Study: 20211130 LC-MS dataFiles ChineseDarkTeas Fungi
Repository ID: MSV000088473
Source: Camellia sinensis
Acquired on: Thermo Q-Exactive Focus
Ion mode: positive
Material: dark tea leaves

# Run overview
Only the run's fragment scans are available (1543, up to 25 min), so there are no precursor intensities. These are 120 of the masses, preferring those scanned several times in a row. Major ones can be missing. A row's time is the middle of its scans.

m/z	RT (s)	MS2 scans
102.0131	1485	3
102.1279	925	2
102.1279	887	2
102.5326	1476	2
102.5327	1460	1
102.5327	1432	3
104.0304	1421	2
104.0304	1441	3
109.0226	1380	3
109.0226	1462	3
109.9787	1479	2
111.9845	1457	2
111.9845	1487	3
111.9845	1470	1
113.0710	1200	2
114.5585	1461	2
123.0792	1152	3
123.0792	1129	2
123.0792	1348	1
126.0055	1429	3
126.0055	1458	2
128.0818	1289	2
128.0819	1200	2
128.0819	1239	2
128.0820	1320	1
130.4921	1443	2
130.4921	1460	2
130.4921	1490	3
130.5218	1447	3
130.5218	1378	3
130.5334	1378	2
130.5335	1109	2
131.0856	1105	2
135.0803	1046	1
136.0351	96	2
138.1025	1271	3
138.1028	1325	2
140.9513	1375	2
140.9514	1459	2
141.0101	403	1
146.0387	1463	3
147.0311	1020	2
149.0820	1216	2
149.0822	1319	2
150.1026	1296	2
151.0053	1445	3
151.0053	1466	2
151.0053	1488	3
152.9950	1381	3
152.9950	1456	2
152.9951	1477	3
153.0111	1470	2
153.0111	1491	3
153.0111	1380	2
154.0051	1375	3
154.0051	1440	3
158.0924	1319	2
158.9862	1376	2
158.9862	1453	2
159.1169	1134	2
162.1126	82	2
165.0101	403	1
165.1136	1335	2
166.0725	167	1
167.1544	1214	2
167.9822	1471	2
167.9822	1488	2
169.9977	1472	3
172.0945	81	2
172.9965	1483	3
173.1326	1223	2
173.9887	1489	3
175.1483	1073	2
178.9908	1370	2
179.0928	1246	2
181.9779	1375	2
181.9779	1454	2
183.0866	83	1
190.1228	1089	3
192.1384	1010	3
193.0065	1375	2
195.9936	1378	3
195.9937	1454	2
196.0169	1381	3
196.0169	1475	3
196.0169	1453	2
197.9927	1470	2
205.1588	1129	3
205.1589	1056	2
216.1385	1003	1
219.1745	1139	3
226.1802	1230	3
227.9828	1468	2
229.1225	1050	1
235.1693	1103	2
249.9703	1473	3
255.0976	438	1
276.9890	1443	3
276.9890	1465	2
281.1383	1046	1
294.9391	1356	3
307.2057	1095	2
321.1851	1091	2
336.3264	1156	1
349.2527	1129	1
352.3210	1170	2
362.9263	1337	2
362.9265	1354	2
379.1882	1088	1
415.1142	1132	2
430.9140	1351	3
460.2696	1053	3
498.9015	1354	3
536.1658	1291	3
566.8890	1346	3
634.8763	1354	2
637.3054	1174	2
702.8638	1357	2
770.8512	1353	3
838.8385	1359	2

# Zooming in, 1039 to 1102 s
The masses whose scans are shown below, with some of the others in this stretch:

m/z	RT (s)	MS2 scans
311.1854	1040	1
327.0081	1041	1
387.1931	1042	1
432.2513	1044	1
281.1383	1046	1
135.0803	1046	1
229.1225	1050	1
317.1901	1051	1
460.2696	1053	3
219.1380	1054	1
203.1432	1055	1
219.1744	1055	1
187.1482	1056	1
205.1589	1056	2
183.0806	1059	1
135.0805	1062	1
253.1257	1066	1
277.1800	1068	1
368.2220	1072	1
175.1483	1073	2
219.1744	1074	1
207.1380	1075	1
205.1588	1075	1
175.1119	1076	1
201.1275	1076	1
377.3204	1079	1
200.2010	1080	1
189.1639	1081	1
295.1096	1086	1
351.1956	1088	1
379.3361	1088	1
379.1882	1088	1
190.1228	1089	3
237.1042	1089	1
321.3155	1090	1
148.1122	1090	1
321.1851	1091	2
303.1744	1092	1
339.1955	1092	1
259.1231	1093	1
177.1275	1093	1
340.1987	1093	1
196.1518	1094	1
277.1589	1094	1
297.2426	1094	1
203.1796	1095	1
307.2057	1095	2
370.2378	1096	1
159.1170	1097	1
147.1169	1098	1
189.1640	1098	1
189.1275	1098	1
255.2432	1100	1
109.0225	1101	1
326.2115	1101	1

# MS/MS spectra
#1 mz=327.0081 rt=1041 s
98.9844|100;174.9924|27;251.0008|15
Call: Ion formula probably C9H19Cl3O4P+.
Structure candidates for C9H18Cl3O4P [M+H]+, most likely first: Tris(2-chloropropyl) phosphate, CC(Cl)COP(=O)(OCC(C)Cl)OCC(C)Cl 39% | Tris(1-chloro-2-propyl)phosphate, CC(CCl)OP(=O)(OC(C)CCl)OC(C)CCl 17% | bis(1-chloropropan-2-yl) 2-chloropropyl phosphate, CC(Cl)COP(=O)(OC(C)CCl)OC(C)CCl 6% | 1-chloropropan-2-yl bis(2-chloropropyl) phosphate, CC(Cl)COP(=O)(OCC(C)Cl)OC(C)CCl 4% | Tris(3-chloropropyl) phosphate, O=P(OCCCCl)(OCCCCl)OCCCCl 4% | something else 30%

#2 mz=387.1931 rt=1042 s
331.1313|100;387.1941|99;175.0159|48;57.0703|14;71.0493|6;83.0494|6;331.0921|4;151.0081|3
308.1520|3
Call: Ion formula probably C21H27N2O5+. This scan alone may not settle the call.

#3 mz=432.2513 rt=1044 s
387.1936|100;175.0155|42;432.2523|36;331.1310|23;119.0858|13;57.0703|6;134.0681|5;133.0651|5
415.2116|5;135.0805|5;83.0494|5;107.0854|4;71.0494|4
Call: Candidate ion formulas, none certain: C21H39NO6P+, score 0.54. If C21H39NO6P+: assigned product ions: 387.1936 C19H32O6P+, 175.0155 C6H8O4P+. Mass differences fit C2H7N to 387.1936.

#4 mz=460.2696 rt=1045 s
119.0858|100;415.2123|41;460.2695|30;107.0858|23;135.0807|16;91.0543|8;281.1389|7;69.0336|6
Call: Ion formula probably C26H38NO6+. This scan alone may not settle the call.

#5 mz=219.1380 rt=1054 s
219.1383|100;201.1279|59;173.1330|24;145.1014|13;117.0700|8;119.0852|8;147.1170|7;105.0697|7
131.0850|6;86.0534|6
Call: Assigned ions: 201.1279 C14H17O+, 173.1330 C13H17+, 147.1170 C11H15+, 145.1014 C11H13+, 119.0852 C9H11+, 117.0700 C9H9+. Tentatively Pterosin B, Cc1cc2c(c(C)c1CCO)C(=O)C(C)C2 or a related isomer (C14H18O2, [M+H]+).
Structure candidates for C14H18O2 [M+H]+, most likely first: Pterosin B, Cc1cc2c(c(C)c1CCO)C(=O)C(C)C2 45% | 5-ethyl-3-hydroxy-3,8-dimethyl-1,2-dihydroazulen-6-one, CCc1cc2c(c(C)cc1=O)CCC2(C)O 3% | something else 52%

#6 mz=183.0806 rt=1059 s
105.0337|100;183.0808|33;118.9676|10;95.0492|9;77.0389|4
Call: Assigned ions: 105.0337 C7H5O+, 95.0492 C6H7O+. Likely Benzophenone, O=C(c1ccccc1)c1ccccc1 (C13H10O, [M+H]+). Class: Benzene and substituted derivatives.
Structure candidates for C13H10O [M+H]+, most likely first: Benzophenone, O=C(c1ccccc1)c1ccccc1 89% | something else 11%

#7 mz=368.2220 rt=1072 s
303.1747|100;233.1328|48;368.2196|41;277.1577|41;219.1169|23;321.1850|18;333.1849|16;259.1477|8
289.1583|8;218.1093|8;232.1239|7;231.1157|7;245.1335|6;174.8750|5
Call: Peaks explained: 303.1747 C22H23O+, 233.1328 C18H17+, 219.1169 C17H15+. Ion formula probably C23H30NO3+.

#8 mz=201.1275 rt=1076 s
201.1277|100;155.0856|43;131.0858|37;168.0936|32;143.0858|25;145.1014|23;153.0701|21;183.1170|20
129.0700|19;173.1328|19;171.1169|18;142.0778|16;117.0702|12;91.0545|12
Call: Assigned product ions: 183.1170 C14H15+, 155.0856 C12H11+, 153.0701 C12H9+, 145.1014 C11H13+, 143.0858 C11H11+, 131.0858 C10H11+. Composition C14H17O+; not identified further.

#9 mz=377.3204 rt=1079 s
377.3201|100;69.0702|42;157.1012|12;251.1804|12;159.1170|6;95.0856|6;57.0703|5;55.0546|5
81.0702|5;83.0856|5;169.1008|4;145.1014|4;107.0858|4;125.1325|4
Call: Assigned ions: 251.1804 C19H23+, 159.1170 C12H15+, 157.1012 C12H13+, 69.0702 C5H9+. C28H41+; most likely C28H44O2 as [M+H-2H2O]+. No structure assigned. Class: Steroids and steroid derivatives.
Structure candidates for C28H44O2 [M+H-2H2O]+, most likely first: 5,6-Epoxyergosterol, CC(C)C(C)C=CC(C)C1CCC2C3=CC4OC45CC(O)CCC5(C)C3CCC21C 12% | CC(C)C(C)C=CC(C)C1CCC2C3=CCC4(O)CC(O)CCC4(C)C3=CCC21C (in silico) 4% | CC(C)C(C)C=CC(C)C1CCC2C3=CC(O)C4=CC(O)CCC4(C)C3CCC21C (in silico) 4% | something else 80%

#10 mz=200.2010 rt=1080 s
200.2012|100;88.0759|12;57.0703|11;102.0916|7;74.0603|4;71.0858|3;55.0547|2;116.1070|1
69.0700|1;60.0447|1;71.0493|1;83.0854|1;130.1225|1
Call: Assigned ions: 102.0916 C5H12NO+, 88.0759 C4H10NO+, 74.0603 C3H8NO+, 71.0858 C5H11+, 57.0703 C4H9+, 55.0547 C4H7+. [M+H]+ of C12H25NO; probably Dodecanamide, CCCCCCCCCCCC(N)=O or a near isomer. Class: Fatty Acyls.

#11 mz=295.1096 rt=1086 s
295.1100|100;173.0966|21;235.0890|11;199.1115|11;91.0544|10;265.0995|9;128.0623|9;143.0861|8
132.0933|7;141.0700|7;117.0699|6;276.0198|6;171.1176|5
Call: Fragments: 235.0890 C14H16ClO+, 199.1115 C14H15O+, 173.0966 C12H13O+, 91.0544 C7H7+. Ion formula probably C16H20ClO3+.

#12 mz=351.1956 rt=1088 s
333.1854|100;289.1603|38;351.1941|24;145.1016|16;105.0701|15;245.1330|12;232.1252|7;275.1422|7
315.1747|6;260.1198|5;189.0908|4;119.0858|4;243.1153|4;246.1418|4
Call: Assigned ions: 333.1854 C23H25O2+, 289.1603 C21H21O+, 145.1016 C11H13+, 105.0701 C8H9+. Composition C23H27O3+; not identified further.

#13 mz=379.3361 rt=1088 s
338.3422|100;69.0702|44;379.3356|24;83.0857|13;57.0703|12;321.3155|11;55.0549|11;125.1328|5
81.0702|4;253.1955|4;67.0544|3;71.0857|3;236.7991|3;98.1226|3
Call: Ion formula probably C28H43+. This scan alone may not settle the call.

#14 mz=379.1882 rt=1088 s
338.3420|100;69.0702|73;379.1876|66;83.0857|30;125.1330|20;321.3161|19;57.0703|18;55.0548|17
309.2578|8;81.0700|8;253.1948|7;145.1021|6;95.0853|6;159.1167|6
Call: By mass alone: 125.1330 C9H17+, 83.0857 C6H11+, 69.0702 C5H9+, 57.0703 C4H9+, 55.0548 C4H7+.

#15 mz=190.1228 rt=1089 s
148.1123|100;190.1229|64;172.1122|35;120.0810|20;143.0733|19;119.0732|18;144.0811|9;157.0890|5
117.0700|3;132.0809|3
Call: Fragments: 172.1122 C12H14N+, 148.1123 C10H14N+, 144.0811 C10H10N+, 120.0810 C8H10N+. C12H16NO+; most likely C12H15NO as [M+H]+. No structure assigned.

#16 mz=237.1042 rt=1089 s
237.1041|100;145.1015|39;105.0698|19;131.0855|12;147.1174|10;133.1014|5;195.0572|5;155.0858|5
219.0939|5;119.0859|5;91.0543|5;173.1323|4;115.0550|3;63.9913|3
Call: Candidate ion formulas, none certain: C14H18ClO+, score 0.75; C15H18K+, score 0.10. If C14H18ClO+: assigned ions: 145.1015 C11H13+, 131.0855 C10H11+, 105.0698 C8H9+. Mass differences fit H2O to 219.0939, C3H6 to 195.0572.

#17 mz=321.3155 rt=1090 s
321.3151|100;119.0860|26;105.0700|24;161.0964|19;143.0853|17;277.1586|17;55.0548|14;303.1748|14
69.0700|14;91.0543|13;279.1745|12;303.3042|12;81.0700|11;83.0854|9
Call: Fragment formulas: 119.0860 C9H11+, 105.0700 C8H9+, 55.0548 C4H7+. Ion formula probably C22H41O+.

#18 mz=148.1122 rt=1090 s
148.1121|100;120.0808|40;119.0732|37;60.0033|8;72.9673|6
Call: C10H14N+; most likely C10H13N as [M+H]+. No structure assigned.
Structure candidates, most likely first: N-(2-ethyl-3-methylphenyl)methanimine, C=Nc1cccc(C)c1CC as [M+H]+ 15% | 2-(N-ethylanilino)ethanol, CCN(CCO)c1ccccc1 as [M+H-H2O]+ 10% | 1-(4-ethylphenyl)aziridine, CCc1ccc(N2CC2)cc1 as [M+H]+ 5% | something else 70%

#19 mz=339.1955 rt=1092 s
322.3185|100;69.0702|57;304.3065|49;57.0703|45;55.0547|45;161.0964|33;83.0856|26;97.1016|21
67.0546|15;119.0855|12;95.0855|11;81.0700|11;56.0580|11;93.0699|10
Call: Ion formula probably C22H27O3+. This ion alone may not settle the call.

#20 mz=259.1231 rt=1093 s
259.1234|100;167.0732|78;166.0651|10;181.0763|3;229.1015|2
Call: Assigned ions: 181.0763 C12H9N2+, 166.0651 C12H8N+. C18H15N2+; most likely C18H14N2 as [M+H]+. No structure assigned. Class: Indoles and derivatives.
Structure candidates for C18H14N2 [M+H]+, most likely first: N-phenylcarbazol-9-amine, c1ccc(Nn2c3ccccc3c3ccccc32)cc1 39% | something else 61%

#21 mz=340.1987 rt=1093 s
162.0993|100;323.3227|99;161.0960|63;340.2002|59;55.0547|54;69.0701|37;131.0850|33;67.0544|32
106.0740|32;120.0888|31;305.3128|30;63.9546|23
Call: By mass alone: 69.0701 C5H9+, 67.0544 C5H7+, 55.0547 C4H7+.

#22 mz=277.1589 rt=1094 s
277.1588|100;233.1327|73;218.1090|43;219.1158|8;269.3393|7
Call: Composition C20H21O+; not identified further.

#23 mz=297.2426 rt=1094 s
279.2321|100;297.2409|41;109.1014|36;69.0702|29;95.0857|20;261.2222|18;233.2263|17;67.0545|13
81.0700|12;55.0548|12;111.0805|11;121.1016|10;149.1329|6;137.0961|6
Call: Fragment formulas: 279.2321 C18H31O2+, 261.2222 C18H29O+, 233.2263 C17H29+, 109.1014 C8H13+, 95.0857 C7H11+, 69.0702 C5H9+. Composition C18H33O3+; not identified further.

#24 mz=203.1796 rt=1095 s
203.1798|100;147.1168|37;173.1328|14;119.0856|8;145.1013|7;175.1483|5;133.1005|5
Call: Assigned ions: 173.1328 C13H17+, 147.1168 C11H15+, 145.1013 C11H13+, 119.0856 C9H11+. [M+H-H2O]+ of C15H24O; best candidate, uncertain: 2,6-di-tert-butyl-4-methylphenol, Cc1cc(C(C)(C)C)c(O)c(C(C)(C)C)c1.
Structure candidates for C15H24O [M+H-H2O]+, most likely first: 2,6-di-tert-butyl-4-methylphenol, Cc1cc(C(C)(C)C)c(O)c(C(C)(C)C)c1 55% | something else 45%

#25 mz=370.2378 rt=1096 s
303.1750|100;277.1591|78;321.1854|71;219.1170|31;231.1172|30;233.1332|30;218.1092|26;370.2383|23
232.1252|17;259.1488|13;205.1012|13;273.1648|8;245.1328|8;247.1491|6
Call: Peaks explained: 321.1854 C22H25O2+, 303.1750 C22H23O+, 277.1591 C20H21O+, 259.1488 C20H19+. C23H32NO3+; most likely C23H28O3 as [M+NH4]+. No structure assigned.

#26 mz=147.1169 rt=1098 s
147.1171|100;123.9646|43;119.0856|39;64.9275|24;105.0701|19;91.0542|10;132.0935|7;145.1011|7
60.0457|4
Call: Fragment formulas: 119.0856 C9H11+, 105.0701 C8H9+, 91.0542 C7H7+. Composition C11H15+; not identified further.
Structure candidates for C11H16O [M+H-H2O]+, most likely first: p-tert-Butylbenzyl alcohol, CC(C)(C)c1ccc(CO)cc1 19% | 2-tert-butyl-4-methylidenecyclohexa-2,5-dien-1-ol, C=C1C=CC(O)C(C(C)(C)C)=C1 5% | something else 76%

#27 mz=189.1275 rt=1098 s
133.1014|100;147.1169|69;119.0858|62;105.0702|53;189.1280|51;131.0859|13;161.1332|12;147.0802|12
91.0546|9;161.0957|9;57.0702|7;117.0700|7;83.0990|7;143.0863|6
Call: Fragment formulas: 147.1169 C11H15+, 133.1014 C10H13+, 119.0858 C9H11+, 105.0702 C8H9+. Composition C13H17O+; not identified further.

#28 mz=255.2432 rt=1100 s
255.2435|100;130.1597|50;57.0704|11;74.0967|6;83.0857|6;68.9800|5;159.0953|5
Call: Fragments: 130.1597 C8H20N+, 83.0857 C6H11+, 74.0967 C4H12N+, 57.0704 C4H9+. C15H31N2O+; most likely C15H30N2O as [M+H]+. No structure assigned. Class: Organic carbonic acids and derivatives.
Structure candidates for C15H30N2O [M+H]+, most likely first: 3-cyclohexyl-1,1-bis(2-methylpropyl)urea, CC(C)CN(CC(C)C)C(=O)NC1CCCCC1 34% | 1,1-dibutyl-3-cyclohexylurea, CCCCN(CCCC)C(=O)NC1CCCCC1 14% | something else 52%

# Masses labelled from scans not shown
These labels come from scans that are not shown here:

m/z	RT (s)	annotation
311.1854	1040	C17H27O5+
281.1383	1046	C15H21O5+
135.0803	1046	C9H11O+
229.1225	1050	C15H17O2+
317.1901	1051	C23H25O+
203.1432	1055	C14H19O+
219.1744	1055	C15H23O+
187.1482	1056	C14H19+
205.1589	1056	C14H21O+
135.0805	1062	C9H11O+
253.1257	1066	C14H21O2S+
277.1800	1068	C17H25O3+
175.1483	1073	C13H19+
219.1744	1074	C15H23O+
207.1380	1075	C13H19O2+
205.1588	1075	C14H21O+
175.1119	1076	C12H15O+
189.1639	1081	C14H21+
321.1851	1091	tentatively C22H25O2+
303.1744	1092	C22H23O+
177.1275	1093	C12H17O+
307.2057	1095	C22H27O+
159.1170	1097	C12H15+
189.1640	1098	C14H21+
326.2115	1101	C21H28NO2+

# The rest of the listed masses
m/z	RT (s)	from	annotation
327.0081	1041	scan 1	tentatively C9H19Cl3O4P+
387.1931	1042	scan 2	tentatively C21H27N2O5+
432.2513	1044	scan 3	no label
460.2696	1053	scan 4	tentatively C26H38NO6+
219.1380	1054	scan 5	tentatively Pterosin B or an isomer, C14H18O2 [M+H]+
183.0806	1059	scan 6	likely Benzophenone, C13H10O [M+H]+, usually a lab contaminant
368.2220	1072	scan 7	tentatively C23H30NO3+
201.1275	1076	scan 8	C14H17O+
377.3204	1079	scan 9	probably C28H44O2 [M+H-2H2O]+
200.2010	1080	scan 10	likely Dodecanamide or an isomer, C12H25NO [M+H]+, usually a lab contaminant
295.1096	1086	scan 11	tentatively C16H20ClO3+
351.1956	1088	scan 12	C23H27O3+
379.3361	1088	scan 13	tentatively C28H43+
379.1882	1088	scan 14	no label
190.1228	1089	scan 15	probably C12H15NO [M+H]+
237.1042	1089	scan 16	no label
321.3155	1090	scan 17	tentatively C22H41O+
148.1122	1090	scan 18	probably C10H13N [M+H]+
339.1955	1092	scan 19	tentatively C22H27O3+
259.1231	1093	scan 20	probably C18H14N2 [M+H]+
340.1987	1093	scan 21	no label
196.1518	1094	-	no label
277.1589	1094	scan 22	C20H21O+
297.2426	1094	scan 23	C18H33O3+
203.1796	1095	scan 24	tentatively 2,6-di-tert-butyl-4-methylphenol, C15H24O [M+H-H2O]+, usually a lab contaminant
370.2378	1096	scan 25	probably C23H28O3 [M+NH4]+
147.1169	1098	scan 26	C11H15+
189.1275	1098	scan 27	C13H17O+
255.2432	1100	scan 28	probably C15H30N2O [M+H]+
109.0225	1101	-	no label